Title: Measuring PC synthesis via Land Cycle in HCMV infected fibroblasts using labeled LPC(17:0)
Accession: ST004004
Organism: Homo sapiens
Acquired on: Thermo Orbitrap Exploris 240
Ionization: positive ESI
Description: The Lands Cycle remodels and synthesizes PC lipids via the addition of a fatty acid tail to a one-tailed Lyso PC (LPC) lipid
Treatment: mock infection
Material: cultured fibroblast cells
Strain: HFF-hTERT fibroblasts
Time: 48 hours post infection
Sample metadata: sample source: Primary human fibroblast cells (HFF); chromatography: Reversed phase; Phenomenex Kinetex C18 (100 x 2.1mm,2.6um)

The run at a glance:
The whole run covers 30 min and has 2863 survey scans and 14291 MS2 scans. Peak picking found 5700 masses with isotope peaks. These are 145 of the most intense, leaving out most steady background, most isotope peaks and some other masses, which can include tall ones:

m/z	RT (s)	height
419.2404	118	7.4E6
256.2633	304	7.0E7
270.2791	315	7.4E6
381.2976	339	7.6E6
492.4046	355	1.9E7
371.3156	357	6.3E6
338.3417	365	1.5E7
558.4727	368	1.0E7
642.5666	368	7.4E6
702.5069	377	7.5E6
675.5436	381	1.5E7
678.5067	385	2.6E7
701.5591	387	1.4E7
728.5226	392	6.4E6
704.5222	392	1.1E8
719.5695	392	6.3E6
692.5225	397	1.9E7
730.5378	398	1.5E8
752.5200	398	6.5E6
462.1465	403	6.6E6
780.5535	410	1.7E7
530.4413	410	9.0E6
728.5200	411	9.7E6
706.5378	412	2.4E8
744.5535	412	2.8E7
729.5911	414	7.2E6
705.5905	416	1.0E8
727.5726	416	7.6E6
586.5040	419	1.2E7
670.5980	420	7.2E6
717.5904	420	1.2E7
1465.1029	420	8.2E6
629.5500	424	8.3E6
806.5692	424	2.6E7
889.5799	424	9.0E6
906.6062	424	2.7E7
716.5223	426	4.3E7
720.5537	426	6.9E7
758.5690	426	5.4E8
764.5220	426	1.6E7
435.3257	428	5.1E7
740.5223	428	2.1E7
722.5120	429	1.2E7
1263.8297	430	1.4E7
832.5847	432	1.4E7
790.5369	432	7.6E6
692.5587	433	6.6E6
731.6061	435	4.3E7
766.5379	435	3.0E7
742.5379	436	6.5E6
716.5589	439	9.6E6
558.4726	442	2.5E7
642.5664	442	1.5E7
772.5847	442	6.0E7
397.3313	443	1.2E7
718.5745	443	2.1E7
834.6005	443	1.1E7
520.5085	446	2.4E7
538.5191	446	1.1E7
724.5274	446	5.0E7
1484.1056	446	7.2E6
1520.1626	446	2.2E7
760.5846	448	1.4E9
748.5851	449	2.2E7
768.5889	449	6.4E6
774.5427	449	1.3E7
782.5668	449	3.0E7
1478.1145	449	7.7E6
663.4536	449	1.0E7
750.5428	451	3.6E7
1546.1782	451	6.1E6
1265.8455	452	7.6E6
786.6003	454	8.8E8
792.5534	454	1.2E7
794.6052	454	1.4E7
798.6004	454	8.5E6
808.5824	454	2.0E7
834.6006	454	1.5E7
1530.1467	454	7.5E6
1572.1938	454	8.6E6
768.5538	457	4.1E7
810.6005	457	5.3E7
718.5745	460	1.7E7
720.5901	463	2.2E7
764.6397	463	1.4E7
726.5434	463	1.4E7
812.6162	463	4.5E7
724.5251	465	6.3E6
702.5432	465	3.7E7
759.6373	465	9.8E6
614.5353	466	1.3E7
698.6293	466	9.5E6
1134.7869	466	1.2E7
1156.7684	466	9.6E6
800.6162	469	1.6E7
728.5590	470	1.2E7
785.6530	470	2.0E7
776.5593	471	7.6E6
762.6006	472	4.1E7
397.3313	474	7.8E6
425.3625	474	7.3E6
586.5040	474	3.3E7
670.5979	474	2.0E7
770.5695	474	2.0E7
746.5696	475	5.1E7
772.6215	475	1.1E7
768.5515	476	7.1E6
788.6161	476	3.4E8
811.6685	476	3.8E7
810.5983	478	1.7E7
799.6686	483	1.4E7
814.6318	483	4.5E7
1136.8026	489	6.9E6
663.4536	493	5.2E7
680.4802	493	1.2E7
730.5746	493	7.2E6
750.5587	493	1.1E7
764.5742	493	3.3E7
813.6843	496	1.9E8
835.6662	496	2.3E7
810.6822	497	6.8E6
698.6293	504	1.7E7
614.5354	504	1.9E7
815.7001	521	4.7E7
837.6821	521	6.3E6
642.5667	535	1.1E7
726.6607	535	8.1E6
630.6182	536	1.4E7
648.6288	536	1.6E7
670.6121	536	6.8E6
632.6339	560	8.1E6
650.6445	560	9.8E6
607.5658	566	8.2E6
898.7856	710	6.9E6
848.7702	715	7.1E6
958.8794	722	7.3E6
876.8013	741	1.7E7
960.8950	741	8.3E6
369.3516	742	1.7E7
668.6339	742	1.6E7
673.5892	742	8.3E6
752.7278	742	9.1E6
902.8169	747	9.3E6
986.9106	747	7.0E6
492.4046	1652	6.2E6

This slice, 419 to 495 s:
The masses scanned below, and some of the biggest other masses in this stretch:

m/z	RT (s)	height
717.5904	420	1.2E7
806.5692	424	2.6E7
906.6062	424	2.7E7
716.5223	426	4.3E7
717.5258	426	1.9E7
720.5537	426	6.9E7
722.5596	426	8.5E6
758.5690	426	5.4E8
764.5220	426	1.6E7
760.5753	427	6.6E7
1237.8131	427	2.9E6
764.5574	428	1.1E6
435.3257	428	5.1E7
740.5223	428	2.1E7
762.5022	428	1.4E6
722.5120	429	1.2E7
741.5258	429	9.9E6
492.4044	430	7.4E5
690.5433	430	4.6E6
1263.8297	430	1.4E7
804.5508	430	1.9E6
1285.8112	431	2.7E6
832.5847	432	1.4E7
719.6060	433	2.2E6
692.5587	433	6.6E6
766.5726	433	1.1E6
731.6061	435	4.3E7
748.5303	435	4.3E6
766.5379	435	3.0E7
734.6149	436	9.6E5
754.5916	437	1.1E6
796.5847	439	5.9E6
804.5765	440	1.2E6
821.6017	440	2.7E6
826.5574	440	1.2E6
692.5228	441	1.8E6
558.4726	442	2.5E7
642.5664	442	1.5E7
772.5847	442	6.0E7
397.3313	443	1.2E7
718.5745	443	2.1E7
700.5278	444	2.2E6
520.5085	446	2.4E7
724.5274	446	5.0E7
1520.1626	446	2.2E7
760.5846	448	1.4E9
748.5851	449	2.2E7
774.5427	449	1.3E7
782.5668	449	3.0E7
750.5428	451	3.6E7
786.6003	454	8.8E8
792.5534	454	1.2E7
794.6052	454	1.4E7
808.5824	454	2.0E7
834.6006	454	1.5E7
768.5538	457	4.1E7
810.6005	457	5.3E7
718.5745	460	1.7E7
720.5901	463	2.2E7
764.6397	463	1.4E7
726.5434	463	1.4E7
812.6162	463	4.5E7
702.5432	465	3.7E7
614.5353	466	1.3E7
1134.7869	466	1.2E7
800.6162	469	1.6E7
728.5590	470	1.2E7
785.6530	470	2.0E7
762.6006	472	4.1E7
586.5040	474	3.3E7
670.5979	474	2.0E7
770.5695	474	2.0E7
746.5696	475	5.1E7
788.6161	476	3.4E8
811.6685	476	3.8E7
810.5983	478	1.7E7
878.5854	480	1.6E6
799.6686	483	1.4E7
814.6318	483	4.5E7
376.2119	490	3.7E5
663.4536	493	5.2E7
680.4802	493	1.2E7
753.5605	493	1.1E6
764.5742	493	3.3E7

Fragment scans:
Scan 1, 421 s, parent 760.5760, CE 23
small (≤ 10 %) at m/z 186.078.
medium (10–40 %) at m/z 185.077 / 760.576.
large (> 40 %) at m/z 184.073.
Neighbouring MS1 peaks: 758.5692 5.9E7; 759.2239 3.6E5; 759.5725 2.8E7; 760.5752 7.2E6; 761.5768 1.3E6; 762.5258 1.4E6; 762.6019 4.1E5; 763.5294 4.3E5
Probably PC 34:2, C42H80NO8P, as [M+H]+. The selected precursor is its M+2 isotope peak.

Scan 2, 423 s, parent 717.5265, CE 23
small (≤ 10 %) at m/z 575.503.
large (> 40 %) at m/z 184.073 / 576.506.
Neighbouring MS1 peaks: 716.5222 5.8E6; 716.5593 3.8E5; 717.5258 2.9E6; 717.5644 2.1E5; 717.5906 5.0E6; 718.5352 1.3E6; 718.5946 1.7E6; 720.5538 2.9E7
Ion formula C39H75NO8P+; adduct and structure open. The selected precursor is its M+1 isotope peak. The spectrum may be mixed.

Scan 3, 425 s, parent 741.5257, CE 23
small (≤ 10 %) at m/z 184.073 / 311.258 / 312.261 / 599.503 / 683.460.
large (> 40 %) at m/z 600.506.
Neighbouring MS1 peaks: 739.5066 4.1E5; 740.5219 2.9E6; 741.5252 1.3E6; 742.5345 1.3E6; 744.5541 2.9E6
Ion formula C41H75NO8P+; adduct and structure open. The selected precursor is its M+1 isotope peak.

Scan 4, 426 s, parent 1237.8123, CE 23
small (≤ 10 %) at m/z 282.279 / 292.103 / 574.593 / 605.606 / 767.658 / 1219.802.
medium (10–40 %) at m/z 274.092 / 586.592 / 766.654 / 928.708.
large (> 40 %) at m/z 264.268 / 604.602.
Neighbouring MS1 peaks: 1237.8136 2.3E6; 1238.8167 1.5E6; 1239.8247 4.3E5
Ion C63H117N2O21+, likely [M+H]+ of C63H116N2O21; structure open. Some main peaks are unassigned, so the spectrum may be mixed.

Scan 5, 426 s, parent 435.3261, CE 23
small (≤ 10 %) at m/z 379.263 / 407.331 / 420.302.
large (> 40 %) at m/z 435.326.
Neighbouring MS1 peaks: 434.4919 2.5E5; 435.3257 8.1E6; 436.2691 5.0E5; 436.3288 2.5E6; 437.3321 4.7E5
Ion formula probably C30H43O2+.
Peaks:
m/z 379.263 C26H35O2+
m/z 407.331 C29H43O+
m/z 420.302 C29H40O2+•
m/z 435.326 C30H43O2+ precursor

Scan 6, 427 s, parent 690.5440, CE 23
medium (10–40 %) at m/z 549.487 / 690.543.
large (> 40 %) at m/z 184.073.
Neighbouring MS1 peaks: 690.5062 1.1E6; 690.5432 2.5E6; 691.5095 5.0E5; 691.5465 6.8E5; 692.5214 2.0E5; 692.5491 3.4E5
Probably PC O-30:1, C38H76NO7P, as [M+H]+.
Peaks:
m/z 184.073 C5H15NO4P+
m/z 549.487 C35H65O4+
m/z 690.543 C38H77NO7P+ precursor

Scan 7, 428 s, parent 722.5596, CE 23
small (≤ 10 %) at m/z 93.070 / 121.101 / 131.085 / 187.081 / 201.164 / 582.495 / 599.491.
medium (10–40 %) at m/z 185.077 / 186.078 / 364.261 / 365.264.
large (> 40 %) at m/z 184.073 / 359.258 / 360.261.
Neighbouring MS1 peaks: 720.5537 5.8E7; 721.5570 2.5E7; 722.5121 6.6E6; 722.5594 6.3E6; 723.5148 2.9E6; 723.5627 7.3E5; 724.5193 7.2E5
Ion formula probably C39H79NO8P+. Class: Glycerophospholipids. The selected precursor is its M+2 isotope peak. The spectrum may be mixed.

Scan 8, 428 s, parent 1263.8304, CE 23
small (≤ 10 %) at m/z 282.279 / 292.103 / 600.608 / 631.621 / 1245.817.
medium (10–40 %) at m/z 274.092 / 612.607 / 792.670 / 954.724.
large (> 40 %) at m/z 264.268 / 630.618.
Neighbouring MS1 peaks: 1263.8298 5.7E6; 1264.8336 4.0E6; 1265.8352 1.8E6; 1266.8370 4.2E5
Ion formula C65H119N2O21+; adduct and structure open. Some main peaks are unassigned, so the spectrum may be mixed.

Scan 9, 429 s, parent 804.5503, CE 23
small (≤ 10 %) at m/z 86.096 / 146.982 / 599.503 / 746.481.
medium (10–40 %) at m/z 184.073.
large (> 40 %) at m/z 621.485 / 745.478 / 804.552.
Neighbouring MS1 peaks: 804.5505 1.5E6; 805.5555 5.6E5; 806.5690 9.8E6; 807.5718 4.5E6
Ion C44H80NNaO8P+, likely [M+Na]+ of C44H80NO8P; structure open. Class: Glycerophospholipids.
Peaks:
m/z 86.096 C5H12N+
m/z 146.982 C2H5NaO4P+
m/z 599.503 C39H67O4+
m/z 745.478 C41H71NaO8P+
m/z 804.552 C44H80NNaO8P+ precursor

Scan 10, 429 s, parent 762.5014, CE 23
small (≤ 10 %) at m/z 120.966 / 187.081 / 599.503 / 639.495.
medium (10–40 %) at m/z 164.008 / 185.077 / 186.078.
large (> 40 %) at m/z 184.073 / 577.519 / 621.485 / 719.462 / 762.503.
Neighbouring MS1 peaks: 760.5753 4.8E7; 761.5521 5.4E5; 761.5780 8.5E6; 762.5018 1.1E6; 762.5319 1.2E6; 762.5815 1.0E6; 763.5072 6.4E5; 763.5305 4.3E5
Ion formula probably C41H74NNaO8P+. Class: Glycerophospholipids. The spectrum may be mixed.
Peaks:
m/z 164.008 C2H8NNaO4P+
m/z 577.519 C37H69O4+
m/z 599.503 C39H67O4+
m/z 719.462 C39H69NaO8P+
m/z 762.503 C41H74NNaO8P+ precursor

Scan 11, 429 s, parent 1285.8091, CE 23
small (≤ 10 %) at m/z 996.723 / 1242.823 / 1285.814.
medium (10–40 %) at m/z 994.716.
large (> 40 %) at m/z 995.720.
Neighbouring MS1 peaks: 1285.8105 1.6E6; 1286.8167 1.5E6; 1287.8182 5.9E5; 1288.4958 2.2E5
Ion C65H118N2NaO21+, likely [M+Na]+ of C65H118N2O21; structure open.
Peaks:
m/z 995.720 C51H104NaO16+
m/z 1285.814 C65H118N2NaO21+ precursor
Candidates for C65H118N2O21 [M+Na]+, with the chance of each:
GM3 d18:1/24:1, CCCCCCCCC=CCCCCCCCCCCCCCC(=O)NC(COC1OC(CO)C(OC2OC(CO)C(O)C(OC3(C(=O)O)CC(O)C(NC(C)=O)C(C(O)C(O)CO)O3)C2O)C(O)C1O)C(O)C=CCCCCCCCCCCCCC, p=0.14
CCCCCC=CC=CCCCCCCCCC(=O)NC(COC1OC(CO)C(OC2OC(CO)C(O)C(OC3(C(=O)O)CC(O)C(NC(C)=O)C(C(O)C(O)CO)O3)C2O)C(O)C1O)C(O)CCCCCCCCCCCCCCCCCCCCC, p=0.05
CCCCCC=CC=CCCCCCCCCCCCCC(=O)NC(COC1OC(CO)C(OC2OC(CO)C(O)C(OC3(C(=O)O)CC(O)C(NC(C)=O)C(C(O)C(O)CO)O3)C2O)C(O)C1O)C(O)CCCCCCCCCCCCCCCCC, p=0.04
something else, p=0.77

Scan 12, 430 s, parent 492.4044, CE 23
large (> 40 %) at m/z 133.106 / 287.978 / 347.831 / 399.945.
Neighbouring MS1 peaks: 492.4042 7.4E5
Ion formula probably C30H54NO4+. A better scan would help confirm this. Some main peaks are unassigned, so the spectrum may be mixed.

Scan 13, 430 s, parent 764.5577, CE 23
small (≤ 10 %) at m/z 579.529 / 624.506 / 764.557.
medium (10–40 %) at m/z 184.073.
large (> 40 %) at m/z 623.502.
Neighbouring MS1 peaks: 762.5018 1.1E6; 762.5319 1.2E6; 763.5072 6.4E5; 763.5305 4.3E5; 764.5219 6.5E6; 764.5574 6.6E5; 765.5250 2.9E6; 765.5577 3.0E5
Probably PC O-36:6, C44H78NO7P, as [M+H]+. A better scan would help confirm this. The spectrum may be mixed.
Peaks:
m/z 184.073 C5H15NO4P+
m/z 764.557 C44H79NO7P+ precursor

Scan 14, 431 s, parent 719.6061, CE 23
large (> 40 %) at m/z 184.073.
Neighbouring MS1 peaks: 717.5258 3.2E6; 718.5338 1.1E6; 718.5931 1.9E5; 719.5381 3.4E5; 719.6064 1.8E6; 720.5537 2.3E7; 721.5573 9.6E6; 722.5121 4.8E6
Ion C40H84N2O6P+, likely [M+H]+ of C40H83N2O6P; structure open.
Peaks:
m/z 184.073 C5H15NO4P+

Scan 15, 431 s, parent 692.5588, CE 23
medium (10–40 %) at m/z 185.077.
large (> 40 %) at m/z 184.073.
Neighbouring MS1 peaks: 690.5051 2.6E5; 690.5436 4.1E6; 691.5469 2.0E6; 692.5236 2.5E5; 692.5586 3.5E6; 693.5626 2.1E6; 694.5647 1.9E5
Ion C38H79NO7P+, likely [M+H]+ of C38H78NO7P; structure open.
Peaks:
m/z 184.073 C5H15NO4P+

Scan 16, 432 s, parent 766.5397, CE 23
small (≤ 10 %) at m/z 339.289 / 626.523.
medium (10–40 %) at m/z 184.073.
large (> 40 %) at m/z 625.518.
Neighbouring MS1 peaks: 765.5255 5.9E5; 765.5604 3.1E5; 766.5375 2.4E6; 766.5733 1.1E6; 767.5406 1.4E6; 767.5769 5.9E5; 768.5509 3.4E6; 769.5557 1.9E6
Ion formula C43H77NO8P+; adduct and structure open.
Peaks:
m/z 184.073 C5H15NO4P+
m/z 339.289 C21H39O3+
m/z 625.518 C41H69O4+

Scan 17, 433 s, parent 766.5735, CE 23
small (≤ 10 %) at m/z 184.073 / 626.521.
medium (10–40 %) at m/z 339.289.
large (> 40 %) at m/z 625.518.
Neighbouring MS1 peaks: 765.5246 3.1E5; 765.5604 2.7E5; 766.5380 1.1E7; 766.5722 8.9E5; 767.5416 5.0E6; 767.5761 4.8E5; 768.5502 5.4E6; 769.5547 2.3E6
Ion formula C44H81NO7P+; adduct and structure open.
Peaks:
m/z 184.073 C5H15NO4P+
m/z 339.289 C21H39O3+

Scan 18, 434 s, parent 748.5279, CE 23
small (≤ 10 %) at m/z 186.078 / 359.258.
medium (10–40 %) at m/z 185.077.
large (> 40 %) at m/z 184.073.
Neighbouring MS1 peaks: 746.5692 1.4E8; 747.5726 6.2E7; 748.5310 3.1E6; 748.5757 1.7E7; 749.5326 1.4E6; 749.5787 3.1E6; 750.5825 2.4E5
Ion formula C43H75NO7P+; adduct and structure open. Class: Glycerophospholipids.
Peaks:
m/z 184.073 C5H15NO4P+
m/z 359.258 C23H35O3+

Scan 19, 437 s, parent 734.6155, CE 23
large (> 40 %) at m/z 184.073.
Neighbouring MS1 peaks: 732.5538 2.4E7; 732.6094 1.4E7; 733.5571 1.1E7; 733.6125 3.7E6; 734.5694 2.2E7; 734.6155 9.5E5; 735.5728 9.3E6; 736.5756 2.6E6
Ion formula probably C40H85N3O6P+. This ion alone may not settle the call. The spectrum may be mixed.
Peaks:
m/z 184.073 C5H15NO4P+

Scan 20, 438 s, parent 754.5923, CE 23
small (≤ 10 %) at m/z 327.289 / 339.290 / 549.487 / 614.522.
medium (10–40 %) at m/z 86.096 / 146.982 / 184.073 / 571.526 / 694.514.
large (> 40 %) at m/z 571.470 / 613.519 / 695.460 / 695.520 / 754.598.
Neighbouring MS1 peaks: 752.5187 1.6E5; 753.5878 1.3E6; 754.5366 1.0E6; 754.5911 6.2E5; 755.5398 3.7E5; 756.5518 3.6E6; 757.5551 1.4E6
Ion formula C41H83N2NaO6P+; adduct and structure open. The selected precursor is its M+1 isotope peak. The spectrum may be mixed.

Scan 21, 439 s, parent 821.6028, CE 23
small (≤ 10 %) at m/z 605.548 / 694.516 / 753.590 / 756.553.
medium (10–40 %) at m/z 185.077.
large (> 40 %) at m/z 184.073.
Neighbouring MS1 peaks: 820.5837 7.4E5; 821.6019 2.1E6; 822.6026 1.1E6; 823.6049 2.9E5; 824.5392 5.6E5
A weak lead: PS 37:1, C43H82NO10P, [M+NH4]+. This ion alone may not settle the call.
Peaks:
m/z 184.073 C5H15NO4P+
m/z 605.548 C39H73O4+
m/z 694.516 C40H73NO6P+
m/z 756.553 C42H79NO8P+

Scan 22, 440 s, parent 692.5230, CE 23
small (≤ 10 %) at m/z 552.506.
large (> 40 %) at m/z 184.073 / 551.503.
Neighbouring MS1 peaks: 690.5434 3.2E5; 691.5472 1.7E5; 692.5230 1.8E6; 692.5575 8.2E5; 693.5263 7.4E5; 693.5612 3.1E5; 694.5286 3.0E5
Ion formula C37H75NO8P+; adduct and structure open.
Peaks:
m/z 184.073 C5H15NO4P+
m/z 551.503 C35H67O4+

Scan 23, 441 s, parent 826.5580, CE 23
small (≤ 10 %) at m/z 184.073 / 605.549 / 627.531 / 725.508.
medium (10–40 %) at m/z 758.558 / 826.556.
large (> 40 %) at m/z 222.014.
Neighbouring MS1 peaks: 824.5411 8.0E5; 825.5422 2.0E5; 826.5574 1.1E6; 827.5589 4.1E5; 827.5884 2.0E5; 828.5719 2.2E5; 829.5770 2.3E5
Comes out with scan 21, and the two masses fit one molecule, C43H82NO10P, as [M+NH4]+ there and [M+Na]+ here. The ion is then C43H82NNaO10P+.
Peaks:
m/z 222.014 C4H10NNaO6P+
m/z 627.531 C39H72NaO4+
m/z 725.508 C39H75NaO8P+
m/z 826.556 C43H82NNaO10P+ precursor
Candidates for C43H82NO10P [M+Na]+, with the chance of each:
CCCCCCCCC=CCCCCCCCC(=O)OC(COC(=O)CCCCCCCCCCCCCCCCC)COP(=O)(O)OCCNCC(=O)O, p=0.07
PT(18:0/18:1(9Z)), CCCCCCCCC=CCCCCCCCC(=O)OC(COC(=O)CCCCCCCCCCCCCCCCC)COP(=O)(O)OC(C)C(N)C(=O)O, p=0.06
something else, p=0.87

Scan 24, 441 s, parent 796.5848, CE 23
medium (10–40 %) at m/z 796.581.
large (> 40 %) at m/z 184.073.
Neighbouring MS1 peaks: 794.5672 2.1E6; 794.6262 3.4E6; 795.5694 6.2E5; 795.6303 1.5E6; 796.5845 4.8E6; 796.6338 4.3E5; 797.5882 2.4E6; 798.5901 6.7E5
Ion C45H83NO8P+, likely [M+H]+ of C45H82NO8P; structure open. Class: Glycerophospholipids.
Peaks:
m/z 184.073 C5H15NO4P+
m/z 796.581 C45H83NO8P+ precursor

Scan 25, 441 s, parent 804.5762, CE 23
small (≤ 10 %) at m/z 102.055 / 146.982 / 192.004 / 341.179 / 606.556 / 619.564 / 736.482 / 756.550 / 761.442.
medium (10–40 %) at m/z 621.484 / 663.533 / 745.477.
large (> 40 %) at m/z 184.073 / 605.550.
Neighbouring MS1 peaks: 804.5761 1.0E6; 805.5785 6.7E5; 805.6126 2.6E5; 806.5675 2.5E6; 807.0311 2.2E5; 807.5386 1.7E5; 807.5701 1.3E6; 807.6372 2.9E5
Appears at about the same time as scan 21, and together they fit one molecule, C43H82NO10P, as [M+NH4]+ there and [M+H]+ here. The ion is then C43H83NO10P+.
Peaks:
m/z 102.055 C4H8NO2+
m/z 184.073 C5H15NO4P+
m/z 605.550 C39H73O4+
m/z 619.564 C40H75O4+
m/z 621.484 C34H70O7P+
m/z 663.533 C37H76O7P+

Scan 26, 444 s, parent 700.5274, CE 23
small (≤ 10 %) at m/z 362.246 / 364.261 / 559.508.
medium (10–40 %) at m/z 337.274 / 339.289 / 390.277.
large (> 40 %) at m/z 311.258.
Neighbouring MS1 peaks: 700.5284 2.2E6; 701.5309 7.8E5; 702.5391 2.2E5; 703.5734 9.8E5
Ion C39H75NO7P+, likely [M+H]+ of C39H74NO7P; structure open.
Peaks:
m/z 311.258 C19H35O3+
m/z 337.274 C21H37O3+
m/z 339.289 C21H39O3+
m/z 362.246 C18H37NO4P+
m/z 364.261 C18H39NO4P+
m/z 390.277 C20H41NO4P+
m/z 559.508 C37H67O3+

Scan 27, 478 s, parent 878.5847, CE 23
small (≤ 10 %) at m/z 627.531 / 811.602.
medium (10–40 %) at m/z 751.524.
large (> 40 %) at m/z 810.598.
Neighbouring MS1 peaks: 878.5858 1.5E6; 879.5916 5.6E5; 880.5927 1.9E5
Ion formula probably C47H86NNaO10P+. This ion alone may not settle the call.
Peaks:
m/z 627.531 C39H72NaO4+
m/z 751.524 C41H77NaO8P+

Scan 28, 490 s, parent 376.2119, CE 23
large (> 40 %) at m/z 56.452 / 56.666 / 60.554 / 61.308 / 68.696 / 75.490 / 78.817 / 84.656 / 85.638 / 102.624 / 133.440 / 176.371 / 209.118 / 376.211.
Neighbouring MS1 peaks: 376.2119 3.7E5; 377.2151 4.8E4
Ion formula probably C21H30NO5+. This ion alone may not settle the call. Some main peaks are unassigned, so the spectrum may be mixed.

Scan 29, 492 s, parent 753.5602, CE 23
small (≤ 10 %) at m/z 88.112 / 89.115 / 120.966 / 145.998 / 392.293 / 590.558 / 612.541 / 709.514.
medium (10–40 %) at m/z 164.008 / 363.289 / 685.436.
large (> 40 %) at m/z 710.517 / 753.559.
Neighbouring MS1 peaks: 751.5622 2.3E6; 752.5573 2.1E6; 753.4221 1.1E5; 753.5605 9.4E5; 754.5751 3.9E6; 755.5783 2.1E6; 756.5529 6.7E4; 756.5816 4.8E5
Ion formula probably C41H80NNaO7P+. The selected precursor is its M+1 isotope peak.

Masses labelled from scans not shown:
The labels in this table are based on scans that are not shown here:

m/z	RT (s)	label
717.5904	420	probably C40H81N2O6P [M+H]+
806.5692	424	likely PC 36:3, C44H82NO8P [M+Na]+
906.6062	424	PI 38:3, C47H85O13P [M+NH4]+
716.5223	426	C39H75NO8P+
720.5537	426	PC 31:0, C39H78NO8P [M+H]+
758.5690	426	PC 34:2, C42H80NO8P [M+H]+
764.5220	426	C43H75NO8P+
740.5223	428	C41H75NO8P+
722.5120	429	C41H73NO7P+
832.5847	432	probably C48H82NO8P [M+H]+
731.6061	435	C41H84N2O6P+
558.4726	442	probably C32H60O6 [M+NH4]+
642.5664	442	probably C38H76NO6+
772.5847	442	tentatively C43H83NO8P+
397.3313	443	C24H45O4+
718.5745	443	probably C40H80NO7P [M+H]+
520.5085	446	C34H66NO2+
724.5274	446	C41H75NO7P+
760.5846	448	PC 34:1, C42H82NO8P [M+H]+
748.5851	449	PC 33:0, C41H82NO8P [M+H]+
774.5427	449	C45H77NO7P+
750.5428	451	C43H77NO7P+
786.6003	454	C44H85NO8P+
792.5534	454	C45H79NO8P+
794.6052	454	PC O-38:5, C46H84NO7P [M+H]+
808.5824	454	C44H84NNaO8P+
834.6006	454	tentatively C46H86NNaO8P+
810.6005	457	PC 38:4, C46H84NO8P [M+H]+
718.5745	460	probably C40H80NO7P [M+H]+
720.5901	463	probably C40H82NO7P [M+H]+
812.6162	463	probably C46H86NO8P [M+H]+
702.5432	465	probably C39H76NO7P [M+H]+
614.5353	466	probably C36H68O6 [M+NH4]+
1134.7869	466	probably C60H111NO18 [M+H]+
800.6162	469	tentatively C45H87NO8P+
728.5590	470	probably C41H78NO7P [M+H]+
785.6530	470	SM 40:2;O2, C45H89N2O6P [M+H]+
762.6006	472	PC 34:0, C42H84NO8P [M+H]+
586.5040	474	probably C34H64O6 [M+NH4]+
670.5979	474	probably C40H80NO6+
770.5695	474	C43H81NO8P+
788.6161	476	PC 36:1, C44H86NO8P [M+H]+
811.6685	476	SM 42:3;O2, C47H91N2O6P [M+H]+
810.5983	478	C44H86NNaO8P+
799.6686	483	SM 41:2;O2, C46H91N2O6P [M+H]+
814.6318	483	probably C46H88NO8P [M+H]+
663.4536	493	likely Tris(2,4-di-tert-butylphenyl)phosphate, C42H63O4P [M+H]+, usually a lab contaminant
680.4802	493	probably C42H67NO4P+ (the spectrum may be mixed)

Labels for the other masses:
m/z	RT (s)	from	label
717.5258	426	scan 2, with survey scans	probably an isotope peak of 716.5223
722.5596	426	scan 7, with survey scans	probably an isotope peak of 720.5537
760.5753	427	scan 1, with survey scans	probably an isotope peak of 758.5690
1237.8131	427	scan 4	probably C63H116N2O21 [M+H]+ (the spectrum may be mixed)
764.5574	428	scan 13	likely PC O-36:6, C44H78NO7P [M+H]+ (the spectrum may be mixed)
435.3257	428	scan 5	tentatively C30H43O2+
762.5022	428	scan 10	tentatively C41H74NNaO8P+ (the spectrum may be mixed)
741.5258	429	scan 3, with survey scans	probably an isotope peak of 740.5223
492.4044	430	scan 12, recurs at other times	tentatively C30H54NO4+ (the spectrum may be mixed) (perhaps background, or a peak's tail)
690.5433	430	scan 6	likely PC O-30:1, C38H76NO7P [M+H]+
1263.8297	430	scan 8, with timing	probably [M+H]+ of the molecule that gives 1285.8112 (C65H118N2O21)
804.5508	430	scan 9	probably C44H80NO8P [M+Na]+
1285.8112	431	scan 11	probably C65H118N2O21 [M+Na]+
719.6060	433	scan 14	probably C40H83N2O6P [M+H]+
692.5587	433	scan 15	probably C38H78NO7P [M+H]+
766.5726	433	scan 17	C44H81NO7P+
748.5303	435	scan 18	C43H75NO7P+
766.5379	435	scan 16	C43H77NO8P+
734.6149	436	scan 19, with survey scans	probably an isotope peak of 731.6061, and not the ion that its scan alone suggests
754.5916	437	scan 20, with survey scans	probably an isotope peak of 753.5881
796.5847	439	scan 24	probably C45H82NO8P [M+H]+
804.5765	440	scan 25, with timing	probably [M+H]+ of the molecule that gives 821.6017 (tentatively PS 37:1)
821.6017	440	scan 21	tentatively PS 37:1, C43H82NO10P [M+NH4]+
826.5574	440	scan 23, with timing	probably [M+Na]+ of the molecule that gives 821.6017 (tentatively PS 37:1)
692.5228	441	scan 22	C37H75NO8P+
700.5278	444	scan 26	probably C39H74NO7P [M+H]+
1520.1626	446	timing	probably [2M+H]+ of the molecule that gives 760.5846 (PC 34:1)
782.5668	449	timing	probably [M+Na]+ of the molecule that gives 760.5846 (PC 34:1)
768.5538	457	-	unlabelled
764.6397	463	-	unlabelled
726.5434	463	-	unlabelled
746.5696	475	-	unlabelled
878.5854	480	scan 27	tentatively C47H86NNaO10P+
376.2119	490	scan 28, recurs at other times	tentatively C21H30NO5+ (the spectrum may be mixed) (perhaps background, or a peak's tail)
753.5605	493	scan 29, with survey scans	probably an isotope peak of 750.5587
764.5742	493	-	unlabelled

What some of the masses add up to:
- At 431 s, 2 masses probably come from one molecule, C65H118N2O21: 1285.8112 [M+Na]+ and 1263.8297 [M+H]+.
- At 440 s, 3 masses probably come from one molecule, tentatively PS 37:1 (C43H82NO10P): 821.6017 [M+NH4]+, 804.5765 [M+H]+ and 826.5574 [M+Na]+.
- At 448 s, 3 masses probably come from one molecule, PC 34:1 (C42H82NO8P): 760.5846 [M+H]+, 782.5668 [M+Na]+ and 1520.1626 [2M+H]+.